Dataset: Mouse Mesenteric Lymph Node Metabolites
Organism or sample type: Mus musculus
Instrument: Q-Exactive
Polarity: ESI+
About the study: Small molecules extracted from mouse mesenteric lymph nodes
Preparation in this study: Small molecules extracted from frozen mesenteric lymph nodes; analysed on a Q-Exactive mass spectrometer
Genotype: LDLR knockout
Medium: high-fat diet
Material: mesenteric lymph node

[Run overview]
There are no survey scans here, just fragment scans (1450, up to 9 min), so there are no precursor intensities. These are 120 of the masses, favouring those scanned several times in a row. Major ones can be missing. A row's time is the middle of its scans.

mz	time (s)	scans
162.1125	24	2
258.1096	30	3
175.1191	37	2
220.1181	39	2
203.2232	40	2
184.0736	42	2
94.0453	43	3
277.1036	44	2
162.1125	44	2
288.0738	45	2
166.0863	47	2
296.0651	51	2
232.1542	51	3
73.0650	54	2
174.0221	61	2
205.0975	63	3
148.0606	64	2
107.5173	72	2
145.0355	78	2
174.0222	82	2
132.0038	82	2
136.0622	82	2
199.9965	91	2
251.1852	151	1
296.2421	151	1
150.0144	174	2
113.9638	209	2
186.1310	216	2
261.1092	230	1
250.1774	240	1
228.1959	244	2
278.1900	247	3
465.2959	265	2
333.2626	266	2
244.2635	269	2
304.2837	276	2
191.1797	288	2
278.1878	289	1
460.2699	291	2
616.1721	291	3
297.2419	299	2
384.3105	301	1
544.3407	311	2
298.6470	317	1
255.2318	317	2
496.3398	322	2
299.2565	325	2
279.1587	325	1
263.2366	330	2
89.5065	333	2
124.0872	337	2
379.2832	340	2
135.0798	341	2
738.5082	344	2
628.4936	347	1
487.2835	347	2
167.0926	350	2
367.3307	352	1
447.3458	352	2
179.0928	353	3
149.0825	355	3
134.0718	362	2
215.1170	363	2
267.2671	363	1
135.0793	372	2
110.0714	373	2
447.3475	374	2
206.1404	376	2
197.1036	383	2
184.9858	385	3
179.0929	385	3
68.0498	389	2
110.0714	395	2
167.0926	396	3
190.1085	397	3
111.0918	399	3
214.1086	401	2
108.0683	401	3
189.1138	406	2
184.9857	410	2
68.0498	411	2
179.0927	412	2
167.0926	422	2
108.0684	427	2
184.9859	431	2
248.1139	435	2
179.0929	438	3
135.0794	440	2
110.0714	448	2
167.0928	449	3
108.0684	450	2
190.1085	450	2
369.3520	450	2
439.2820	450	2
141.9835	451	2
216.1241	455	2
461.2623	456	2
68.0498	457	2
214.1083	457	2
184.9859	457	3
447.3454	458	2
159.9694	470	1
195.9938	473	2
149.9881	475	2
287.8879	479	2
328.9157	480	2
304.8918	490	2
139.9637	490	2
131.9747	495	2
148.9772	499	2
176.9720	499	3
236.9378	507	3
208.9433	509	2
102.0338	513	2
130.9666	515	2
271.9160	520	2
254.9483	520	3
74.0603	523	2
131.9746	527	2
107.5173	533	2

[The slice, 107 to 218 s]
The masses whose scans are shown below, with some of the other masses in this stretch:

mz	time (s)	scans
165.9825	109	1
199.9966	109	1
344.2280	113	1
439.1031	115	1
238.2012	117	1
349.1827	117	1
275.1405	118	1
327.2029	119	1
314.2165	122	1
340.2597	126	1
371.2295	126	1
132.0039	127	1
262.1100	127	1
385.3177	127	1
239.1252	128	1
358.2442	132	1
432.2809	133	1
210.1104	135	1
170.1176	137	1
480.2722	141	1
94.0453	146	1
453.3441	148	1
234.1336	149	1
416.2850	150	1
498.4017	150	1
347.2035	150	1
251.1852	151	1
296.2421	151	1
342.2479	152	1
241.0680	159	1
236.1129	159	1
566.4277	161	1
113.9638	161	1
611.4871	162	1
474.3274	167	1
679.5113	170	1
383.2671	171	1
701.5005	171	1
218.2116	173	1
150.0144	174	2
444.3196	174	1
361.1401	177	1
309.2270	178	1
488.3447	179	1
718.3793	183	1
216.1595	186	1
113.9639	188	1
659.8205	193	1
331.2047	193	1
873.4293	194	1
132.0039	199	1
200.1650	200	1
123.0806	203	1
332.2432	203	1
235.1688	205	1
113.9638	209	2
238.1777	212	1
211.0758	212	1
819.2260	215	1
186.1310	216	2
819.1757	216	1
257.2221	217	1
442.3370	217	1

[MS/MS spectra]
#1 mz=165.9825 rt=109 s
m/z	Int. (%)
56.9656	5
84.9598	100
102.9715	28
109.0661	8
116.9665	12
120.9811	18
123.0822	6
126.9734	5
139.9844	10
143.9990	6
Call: Reads as inorganic or metal-containing ion. (p = 0.80)

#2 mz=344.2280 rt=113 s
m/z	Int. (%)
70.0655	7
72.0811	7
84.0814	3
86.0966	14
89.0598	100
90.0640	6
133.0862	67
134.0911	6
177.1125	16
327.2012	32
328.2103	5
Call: Best structure, with high confidence: heptaethylene glycol, OCCOCCOCCOCCOCCOCCOCCO (C14H30O8, [M+NH4]+). (p = 0.95). Likely class: Organooxygen compounds.
Possible structures for C14H30O8 [M+NH4]+ (probability):
  heptaethylene glycol, OCCOCCOCCOCCOCCOCCOCCO (95%)
  something else (5%)
Peak assignments:
  327.2012 C14H31O8+
  177.1125 C8H17O4+ (*CCOCCOCCOCCO)
  133.0862 C6H13O3+ (*CCOCCOCCO)
  89.0598 C4H9O2+ (*CCOCCO)

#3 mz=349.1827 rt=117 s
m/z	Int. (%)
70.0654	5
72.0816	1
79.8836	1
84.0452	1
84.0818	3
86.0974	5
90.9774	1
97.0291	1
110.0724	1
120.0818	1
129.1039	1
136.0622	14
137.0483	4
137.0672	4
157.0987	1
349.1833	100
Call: Elutes with scan 2, and together they fit one molecule, C14H30O8, as [M+NH4]+ there and [M+Na]+ here. Without that clue: Fragments with one fitting formula: 120.0818 C8H10N+, 97.0291 C5H5O2+, 86.0974 C5H12N+, 84.0818 C5H10N+, 84.0452 C4H6NO+, 72.0816 C4H10N+, 70.0654 C4H8N+. Often a marker: 86.0974 (leucine or isoleucine immonium), 84.0818 (lysine or pipecolate immonium), 70.0654 (proline immonium); isomers are possible.

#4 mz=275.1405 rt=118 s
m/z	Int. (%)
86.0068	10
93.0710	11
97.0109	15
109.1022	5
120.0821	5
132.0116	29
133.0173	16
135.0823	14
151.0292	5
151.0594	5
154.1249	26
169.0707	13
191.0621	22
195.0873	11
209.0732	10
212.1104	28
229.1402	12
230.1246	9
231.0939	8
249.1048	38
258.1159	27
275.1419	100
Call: Ion formula probably C12H23N2O3S+. This scan alone may not settle the call.

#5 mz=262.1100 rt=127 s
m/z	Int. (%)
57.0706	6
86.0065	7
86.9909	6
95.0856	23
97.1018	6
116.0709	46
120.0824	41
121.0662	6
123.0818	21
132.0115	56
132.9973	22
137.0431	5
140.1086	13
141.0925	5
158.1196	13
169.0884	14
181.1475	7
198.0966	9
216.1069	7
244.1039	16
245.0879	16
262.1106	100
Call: C11H20NO4S+; most likely C11H19NO4S as [M+H]+. No structure assigned. (p = 0.90).
Possible structures for C11H19NO4S [M+H]+ (probability):
  O=C(O)CCCCCCC1NC(C(=O)O)CS1 (in silico) (15%)
  something else (85%)
Peak assignments:
  262.1106 C11H20NO4S+ precursor
  216.1069 C10H18NO2S+
  137.0431 C8H9S+
  132.0115 C4H6NO2S+
  116.0709 C5H10NO2+
  97.1018 C7H13+
  95.0856 C7H11+
  86.9909 C3H3OS+
  86.0065 C3H4NS+
  57.0706 C4H9+

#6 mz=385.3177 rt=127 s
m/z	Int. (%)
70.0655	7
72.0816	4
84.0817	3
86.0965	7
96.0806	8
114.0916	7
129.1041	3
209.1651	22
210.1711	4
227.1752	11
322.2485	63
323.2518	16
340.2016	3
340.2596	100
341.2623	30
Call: Mass differences fit C2H7N to 340.2596. Fragments with one fitting formula: 96.0806 C6H10N+, 86.0965 C5H12N+, 70.0655 C4H8N+.

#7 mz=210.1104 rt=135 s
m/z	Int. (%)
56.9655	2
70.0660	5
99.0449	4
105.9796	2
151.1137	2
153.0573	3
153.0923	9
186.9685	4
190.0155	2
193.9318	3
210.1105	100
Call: Composition C9H17NNaO3+; not identified further. This ion alone may not settle the call.

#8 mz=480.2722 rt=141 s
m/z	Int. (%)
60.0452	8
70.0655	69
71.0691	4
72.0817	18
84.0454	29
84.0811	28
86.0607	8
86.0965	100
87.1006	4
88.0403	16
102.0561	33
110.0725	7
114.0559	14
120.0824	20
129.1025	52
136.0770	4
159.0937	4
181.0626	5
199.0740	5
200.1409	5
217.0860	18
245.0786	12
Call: Fragments with one fitting formula: 114.0559 C5H8NO2+, 102.0561 C4H8NO2+, 88.0403 C3H6NO2+, 86.0965 C5H12N+, 86.0607 C4H8NO+, 84.0811 C5H10N+, 84.0454 C4H6NO+, 72.0817 C4H10N+, 70.0655 C4H8N+, 60.0452 C2H6NO+. Often a marker: 86.0965 (leucine or isoleucine immonium), 84.0811 (lysine or pipecolate immonium), 84.0454 (glutamate or glutamine fragment); isomers are possible.

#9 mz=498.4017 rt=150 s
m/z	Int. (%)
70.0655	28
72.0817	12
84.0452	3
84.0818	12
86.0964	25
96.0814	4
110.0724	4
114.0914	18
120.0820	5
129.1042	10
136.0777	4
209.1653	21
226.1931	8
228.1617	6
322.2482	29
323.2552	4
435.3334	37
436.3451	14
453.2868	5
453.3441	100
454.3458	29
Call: Mass differences fit C2H7N to 453.3441. Fragments with one fitting formula: 86.0964 C5H12N+, 84.0818 C5H10N+, 72.0817 C4H10N+, 70.0655 C4H8N+. Often a marker: 86.0964 (leucine or isoleucine immonium), 70.0655 (proline immonium); isomers are possible.

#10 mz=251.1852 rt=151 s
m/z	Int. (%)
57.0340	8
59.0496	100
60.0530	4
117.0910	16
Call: [M+H]+ of C12H26O5; best candidate, uncertain: Tetrapropylene glycol, CC(O)COC(C)COC(C)COC(C)CO. (p = 0.53). Likely class: Organooxygen compounds.
Possible structures for C12H26O5 [M+H]+ (probability):
  Tetrapropylene glycol, CC(O)COC(C)COC(C)COC(C)CO (53%)
  CC(O)COCC(C)OC(C)COCC(C)O (7%)
  1-[2-[2-(2-hydroxypropoxy)propoxy]propoxy]propan-2-ol, CC(O)COCC(C)OCC(C)OCC(C)O (6%)
  3-[3-[3-(3-hydroxypropoxy)propoxy]propoxy]propan-1-ol, OCCCOCCCOCCCOCCCO (4%)
  something else (30%)
Peak assignments:
  117.0910 C6H13O2+
  59.0496 C3H7O+
  57.0340 C3H5O+

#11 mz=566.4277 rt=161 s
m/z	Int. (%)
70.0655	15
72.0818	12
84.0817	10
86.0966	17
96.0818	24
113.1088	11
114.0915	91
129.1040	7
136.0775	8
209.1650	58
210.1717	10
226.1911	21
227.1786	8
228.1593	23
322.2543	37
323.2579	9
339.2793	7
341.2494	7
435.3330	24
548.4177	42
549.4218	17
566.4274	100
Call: [M+H]+ of C30H55N5O5; best candidate, uncertain: O=C1CCCCCNC(=O)CCCCCNC(=O)CCCCCNC(=O)CCCCCNC(=O)CCCCCN1. (p = 0.55).
Possible structures for C30H55N5O5 [M+H]+ (probability):
  O=C1CCCCCNC(=O)CCCCCNC(=O)CCCCCNC(=O)CCCCCNC(=O)CCCCCN1 (55%)
  something else (45%)
Peak assignments:
  566.4274 C30H56N5O5+ precursor
  548.4177 C30H54N5O4+
  435.3330 C24H43N4O3+
  228.1593 C12H22NO3+
  227.1786 C17H23+
  226.1911 C12H24N3O+
  210.1717 C10H20N5+
  209.1650 C12H21N2O+
  114.0915 C6H12NO+
  96.0818 C6H10N+
  86.0966 C5H12N+
  84.0817 C5H10N+
  72.0818 C4H10N+
  70.0655 C4H8N+

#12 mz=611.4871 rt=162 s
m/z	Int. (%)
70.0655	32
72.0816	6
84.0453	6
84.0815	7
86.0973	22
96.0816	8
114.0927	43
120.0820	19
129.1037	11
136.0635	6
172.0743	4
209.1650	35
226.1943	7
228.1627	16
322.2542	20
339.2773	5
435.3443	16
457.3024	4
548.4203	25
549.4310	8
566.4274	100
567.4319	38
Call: Mass differences fit C2H7N to 566.4274. Fragments with one fitting formula: 120.0820 C8H10N+, 96.0816 C6H10N+, 86.0973 C5H12N+, 84.0815 C5H10N+, 84.0453 C4H6NO+, 72.0816 C4H10N+, 70.0655 C4H8N+. Often a marker: 120.0820 (phenylalanine immonium), 86.0973 (leucine or isoleucine immonium), 70.0655 (proline immonium); isomers are possible.

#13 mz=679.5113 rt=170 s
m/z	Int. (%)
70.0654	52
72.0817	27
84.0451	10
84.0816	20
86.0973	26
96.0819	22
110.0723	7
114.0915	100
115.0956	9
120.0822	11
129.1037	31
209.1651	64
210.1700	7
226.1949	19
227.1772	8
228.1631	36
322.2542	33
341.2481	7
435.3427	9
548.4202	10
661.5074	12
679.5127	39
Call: Ion formula probably C36H67N6O6+. (p = 0.68).
Possible structures (probability):
  O=C1CCCCCNC(=O)CCCCCNC(=O)CCCCCNC(=O)CCCCCNC(=O)CCCCCNC(=O)CCCCCN1 as [M+H]+ (37%)
  NCCCCCC(=O)NCCCCCC(=O)NCCCCCC(=O)NCCCCCC(=O)NCCCCCC(=O)NCCCCCC(=O)O as [M+H-H2O]+ (4%)
  something else (59%)
Peak assignments:
  679.5127 C36H67N6O6+ precursor
  341.2481 C23H33O2+
  322.2542 C23H32N+
  228.1631 C15H20N2+•
  209.1651 C12H21N2O+
  114.0915 C6H12NO+
  96.0819 C6H10N+
  86.0973 C5H12N+
  84.0816 C5H10N+
  84.0451 C4H6NO+
  72.0817 C4H10N+
  70.0654 C4H8N+

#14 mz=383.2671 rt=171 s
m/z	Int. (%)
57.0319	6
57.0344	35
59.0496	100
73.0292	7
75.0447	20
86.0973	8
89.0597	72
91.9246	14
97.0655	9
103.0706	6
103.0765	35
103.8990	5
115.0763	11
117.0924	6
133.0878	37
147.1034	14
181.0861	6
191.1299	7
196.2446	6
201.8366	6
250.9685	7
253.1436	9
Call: C18H39O8+; most likely C18H38O8 as [M+H]+. No structure assigned. (p = 0.81).
Peak assignments:
  181.0861 C10H13O3+
  115.0763 C6H11O2+
  103.0765 C5H11O2+
  97.0655 C6H9O+
  89.0597 C4H9O2+
  75.0447 C3H7O2+
  73.0292 C3H5O2+
  59.0496 C3H7O+
  57.0344 C3H5O+

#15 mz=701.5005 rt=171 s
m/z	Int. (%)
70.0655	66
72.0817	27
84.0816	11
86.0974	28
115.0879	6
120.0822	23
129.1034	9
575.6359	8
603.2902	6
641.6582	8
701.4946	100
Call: Fragments with one fitting formula: 129.1034 C6H13N2O+, 86.0974 C5H12N+, 84.0816 C5H10N+, 72.0817 C4H10N+, 70.0655 C4H8N+. Often a marker: 86.0974 (leucine or isoleucine immonium), 84.0816 (lysine or pipecolate immonium), 70.0655 (proline immonium); isomers are possible.

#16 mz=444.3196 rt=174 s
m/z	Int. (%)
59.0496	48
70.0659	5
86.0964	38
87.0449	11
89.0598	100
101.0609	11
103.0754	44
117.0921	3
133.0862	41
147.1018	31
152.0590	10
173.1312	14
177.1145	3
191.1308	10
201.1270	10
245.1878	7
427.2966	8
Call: Ion formula probably C20H46NO9+. (p = 0.62). Likely class: Organooxygen compounds.
Peak assignments:
  201.1270 C14H17O+
  191.1308 C12H17NO+•
  147.1018 C7H15O3+
  133.0862 C6H13O3+
  103.0754 C5H11O2+
  101.0609 C5H9O2+
  89.0598 C4H9O2+
  87.0449 C4H7O2+
  59.0496 C3H7O+

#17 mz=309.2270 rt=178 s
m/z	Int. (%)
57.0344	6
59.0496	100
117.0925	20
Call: Ion formula probably C15H33O6+. This scan alone may not settle the call. (p = 0.87).
Possible structures for C15H32O6 [M+H]+ (probability):
  PPG (5), CC(O)COC(C)COC(C)COC(C)COC(C)CO (21%)
  something else (79%)
Peak assignments:
  59.0496 C3H7O+
  57.0344 C3H5O+

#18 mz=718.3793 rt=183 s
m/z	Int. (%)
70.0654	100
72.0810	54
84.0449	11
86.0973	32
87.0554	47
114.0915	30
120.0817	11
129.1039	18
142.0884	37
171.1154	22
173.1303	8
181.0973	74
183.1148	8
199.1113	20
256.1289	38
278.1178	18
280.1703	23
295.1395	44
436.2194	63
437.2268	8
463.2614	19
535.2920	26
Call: C34H52N7O10+; most likely C34H51N7O10 as [M+H]+. No structure assigned. (p = 0.85).
Possible structures for C34H51N7O10 [M+H]+ (probability):
  CC(=O)NC(C(=O)NC(CC(N)=O)C(=O)N1CCCC1C(=O)NC(C(=O)NC(C(=O)NC(Cc1ccccc1)C(=O)O)C(C)C)C(C)O)C(C)C (in silico) (18%)
  something else (82%)
Peak assignments:
  280.1703 C19H22NO+
  278.1178 C18H16NO2+
  256.1289 C11H18N3O4+
  199.1113 C14H15O+
  181.0973 C9H13N2O2+
  120.0817 C8H10N+
  114.0915 C6H12NO+
  87.0554 C3H7N2O+
  86.0973 C5H12N+
  84.0449 C4H6NO+
  72.0810 C4H10N+
  70.0654 C4H8N+

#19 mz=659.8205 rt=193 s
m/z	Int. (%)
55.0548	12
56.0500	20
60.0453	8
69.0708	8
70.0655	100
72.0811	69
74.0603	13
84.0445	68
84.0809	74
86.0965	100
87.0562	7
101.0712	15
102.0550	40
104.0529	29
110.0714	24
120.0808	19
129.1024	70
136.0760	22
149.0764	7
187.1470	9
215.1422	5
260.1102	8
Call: Fragments with one fitting formula: 120.0808 C8H10N+, 102.0550 C4H8NO2+, 101.0712 C4H9N2O+, 87.0562 C3H7N2O+, 86.0965 C5H12N+, 84.0809 C5H10N+, 84.0445 C4H6NO+, 74.0603 C3H8NO+, 72.0811 C4H10N+, 70.0655 C4H8N+, 69.0708 C5H9+, 60.0453 C2H6NO+, 56.0500 C3H6N+, 55.0548 C4H7+. Often a marker: 120.0808 (phenylalanine immonium), 86.0965 (leucine or isoleucine immonium), 84.0809 (lysine or pipecolate immonium); isomers are possible.

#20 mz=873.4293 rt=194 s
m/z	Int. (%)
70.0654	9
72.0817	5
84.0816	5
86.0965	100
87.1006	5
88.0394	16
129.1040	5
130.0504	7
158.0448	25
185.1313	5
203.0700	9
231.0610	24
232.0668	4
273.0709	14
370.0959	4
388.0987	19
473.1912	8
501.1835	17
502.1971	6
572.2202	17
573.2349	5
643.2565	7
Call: Fragments with one fitting formula: 130.0504 C5H8NO3+, 88.0394 C3H6NO2+, 86.0965 C5H12N+, 72.0817 C4H10N+, 70.0654 C4H8N+. Often a marker: 86.0965 (leucine or isoleucine immonium); isomers are possible.

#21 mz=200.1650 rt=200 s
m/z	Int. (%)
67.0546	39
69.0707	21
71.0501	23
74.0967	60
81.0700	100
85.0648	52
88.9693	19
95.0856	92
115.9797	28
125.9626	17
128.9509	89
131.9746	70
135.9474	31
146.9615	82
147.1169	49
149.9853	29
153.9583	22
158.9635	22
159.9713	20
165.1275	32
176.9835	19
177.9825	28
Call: Composition C11H22NO2+; not identified further. Some main peaks are unassigned, so the spectrum may be mixed.

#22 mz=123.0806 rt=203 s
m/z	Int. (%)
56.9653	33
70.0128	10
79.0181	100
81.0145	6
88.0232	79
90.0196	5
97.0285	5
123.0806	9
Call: C8H11O+; most likely C8H10O as [M+H]+. No structure assigned.

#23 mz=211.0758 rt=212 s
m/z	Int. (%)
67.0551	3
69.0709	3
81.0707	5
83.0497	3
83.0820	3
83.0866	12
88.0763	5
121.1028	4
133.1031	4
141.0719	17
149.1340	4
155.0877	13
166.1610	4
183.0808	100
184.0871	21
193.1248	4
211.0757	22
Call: Ion formula probably C14H11O2+. The call may need more than this one scan. (p = 0.83).
Peak assignments:
  211.0757 C14H11O2+ precursor
  183.0808 C13H11O+

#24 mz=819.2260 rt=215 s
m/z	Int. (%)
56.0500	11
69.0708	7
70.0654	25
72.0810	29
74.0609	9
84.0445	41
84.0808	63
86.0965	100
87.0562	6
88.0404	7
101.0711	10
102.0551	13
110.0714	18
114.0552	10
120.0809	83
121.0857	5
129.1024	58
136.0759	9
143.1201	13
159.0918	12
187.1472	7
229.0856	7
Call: Fragments with one fitting formula: 159.0918 C10H11N2+, 120.0809 C8H10N+, 114.0552 C5H8NO2+, 102.0551 C4H8NO2+, 101.0711 C4H9N2O+, 88.0404 C3H6NO2+, 87.0562 C3H7N2O+, 86.0965 C5H12N+, 84.0808 C5H10N+, 84.0445 C4H6NO+, 74.0609 C3H8NO+, 72.0810 C4H10N+, 70.0654 C4H8N+, 69.0708 C5H9+, 56.0500 C3H6N+. Often a marker: 120.0809 (phenylalanine immonium), 86.0965 (leucine or isoleucine immonium), 84.0808 (lysine or pipecolate immonium); isomers are possible.

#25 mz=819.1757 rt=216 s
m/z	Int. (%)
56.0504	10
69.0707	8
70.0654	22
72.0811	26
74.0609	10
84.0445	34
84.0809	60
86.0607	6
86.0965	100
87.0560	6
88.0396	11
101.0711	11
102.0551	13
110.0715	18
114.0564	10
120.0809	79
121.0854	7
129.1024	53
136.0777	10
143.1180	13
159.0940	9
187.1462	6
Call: Fragments with one fitting formula: 120.0809 C8H10N+, 102.0551 C4H8NO2+, 101.0711 C4H9N2O+, 88.0396 C3H6NO2+, 87.0560 C3H7N2O+, 86.0965 C5H12N+, 86.0607 C4H8NO+, 84.0809 C5H10N+, 84.0445 C4H6NO+, 74.0609 C3H8NO+, 72.0811 C4H10N+, 70.0654 C4H8N+, 69.0707 C5H9+, 56.0504 C3H6N+. Often a marker: 120.0809 (phenylalanine immonium), 86.0965 (leucine or isoleucine immonium), 84.0809 (lysine or pipecolate immonium); isomers are possible.

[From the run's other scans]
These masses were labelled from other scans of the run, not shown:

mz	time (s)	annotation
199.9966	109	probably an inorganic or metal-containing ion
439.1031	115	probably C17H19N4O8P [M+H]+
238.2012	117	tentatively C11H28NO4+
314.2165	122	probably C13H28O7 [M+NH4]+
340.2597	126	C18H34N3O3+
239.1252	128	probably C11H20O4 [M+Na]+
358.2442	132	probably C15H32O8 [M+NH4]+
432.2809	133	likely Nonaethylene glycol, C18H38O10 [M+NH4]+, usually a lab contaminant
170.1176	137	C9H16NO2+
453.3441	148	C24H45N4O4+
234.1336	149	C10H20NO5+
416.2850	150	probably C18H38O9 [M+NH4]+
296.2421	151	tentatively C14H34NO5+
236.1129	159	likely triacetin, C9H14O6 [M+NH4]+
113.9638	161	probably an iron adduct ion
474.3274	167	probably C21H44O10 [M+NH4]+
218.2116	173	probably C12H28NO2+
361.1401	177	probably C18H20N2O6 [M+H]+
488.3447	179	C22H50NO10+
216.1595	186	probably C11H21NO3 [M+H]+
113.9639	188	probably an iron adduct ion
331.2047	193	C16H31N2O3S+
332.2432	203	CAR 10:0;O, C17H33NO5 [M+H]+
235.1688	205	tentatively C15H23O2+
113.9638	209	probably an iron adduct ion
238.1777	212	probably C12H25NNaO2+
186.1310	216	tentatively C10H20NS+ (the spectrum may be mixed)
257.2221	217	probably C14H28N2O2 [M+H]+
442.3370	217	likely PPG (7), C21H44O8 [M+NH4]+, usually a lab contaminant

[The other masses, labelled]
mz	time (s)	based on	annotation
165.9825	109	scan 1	probably an inorganic or metal-containing ion
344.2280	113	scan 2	heptaethylene glycol, C14H30O8 [M+NH4]+, usually a lab contaminant
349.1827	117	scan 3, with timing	probably [M+Na]+ of the molecule that gives 344.2280 (heptaethylene glycol), usually a lab contaminant
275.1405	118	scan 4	tentatively C12H23N2O3S+
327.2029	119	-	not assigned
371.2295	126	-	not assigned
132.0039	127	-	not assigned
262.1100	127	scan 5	probably C11H19NO4S [M+H]+
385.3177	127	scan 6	not assigned
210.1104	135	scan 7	probably C9H17NNaO3+
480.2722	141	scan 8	not assigned
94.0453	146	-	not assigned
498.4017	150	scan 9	not assigned
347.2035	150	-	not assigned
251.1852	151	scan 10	tentatively Tetrapropylene glycol, C12H26O5 [M+H]+, usually a lab contaminant
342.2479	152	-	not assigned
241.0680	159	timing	probably [M+Na]+ of the molecule that gives 236.1129 (likely triacetin)
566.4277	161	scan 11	tentatively O=C1CCCCCNC(=O)CCCCCNC(=O)CCCCCNC(=O)CCCCCNC(=O)CCCCCN1, C30H55N5O5 [M+H]+, usually a lab contaminant
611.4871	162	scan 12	not assigned
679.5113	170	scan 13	tentatively C36H67N6O6+
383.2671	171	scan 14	probably C18H38O8 [M+H]+
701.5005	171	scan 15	not assigned
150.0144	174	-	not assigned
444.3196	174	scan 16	tentatively C20H46NO9+
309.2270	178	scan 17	tentatively C15H33O6+
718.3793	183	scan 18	probably C34H51N7O10 [M+H]+
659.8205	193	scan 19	not assigned
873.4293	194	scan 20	not assigned
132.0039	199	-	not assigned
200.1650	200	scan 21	probably C11H22NO2+ (the spectrum may be mixed)
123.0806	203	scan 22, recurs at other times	probably C8H10O [M+H]+ (perhaps background, or a peak's tail)
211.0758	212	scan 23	tentatively C14H11O2+
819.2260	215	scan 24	not assigned
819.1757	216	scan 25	not assigned

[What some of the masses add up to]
- At 113 s, 2 masses probably come from one molecule, heptaethylene glycol (C14H30O8), usually a lab contaminant: 344.2280 [M+NH4]+ and 349.1827 [M+Na]+.
- At 159 s, 2 masses probably come from one molecule, likely triacetin (C9H14O6): 236.1129 [M+NH4]+ and 241.0680 [M+Na]+.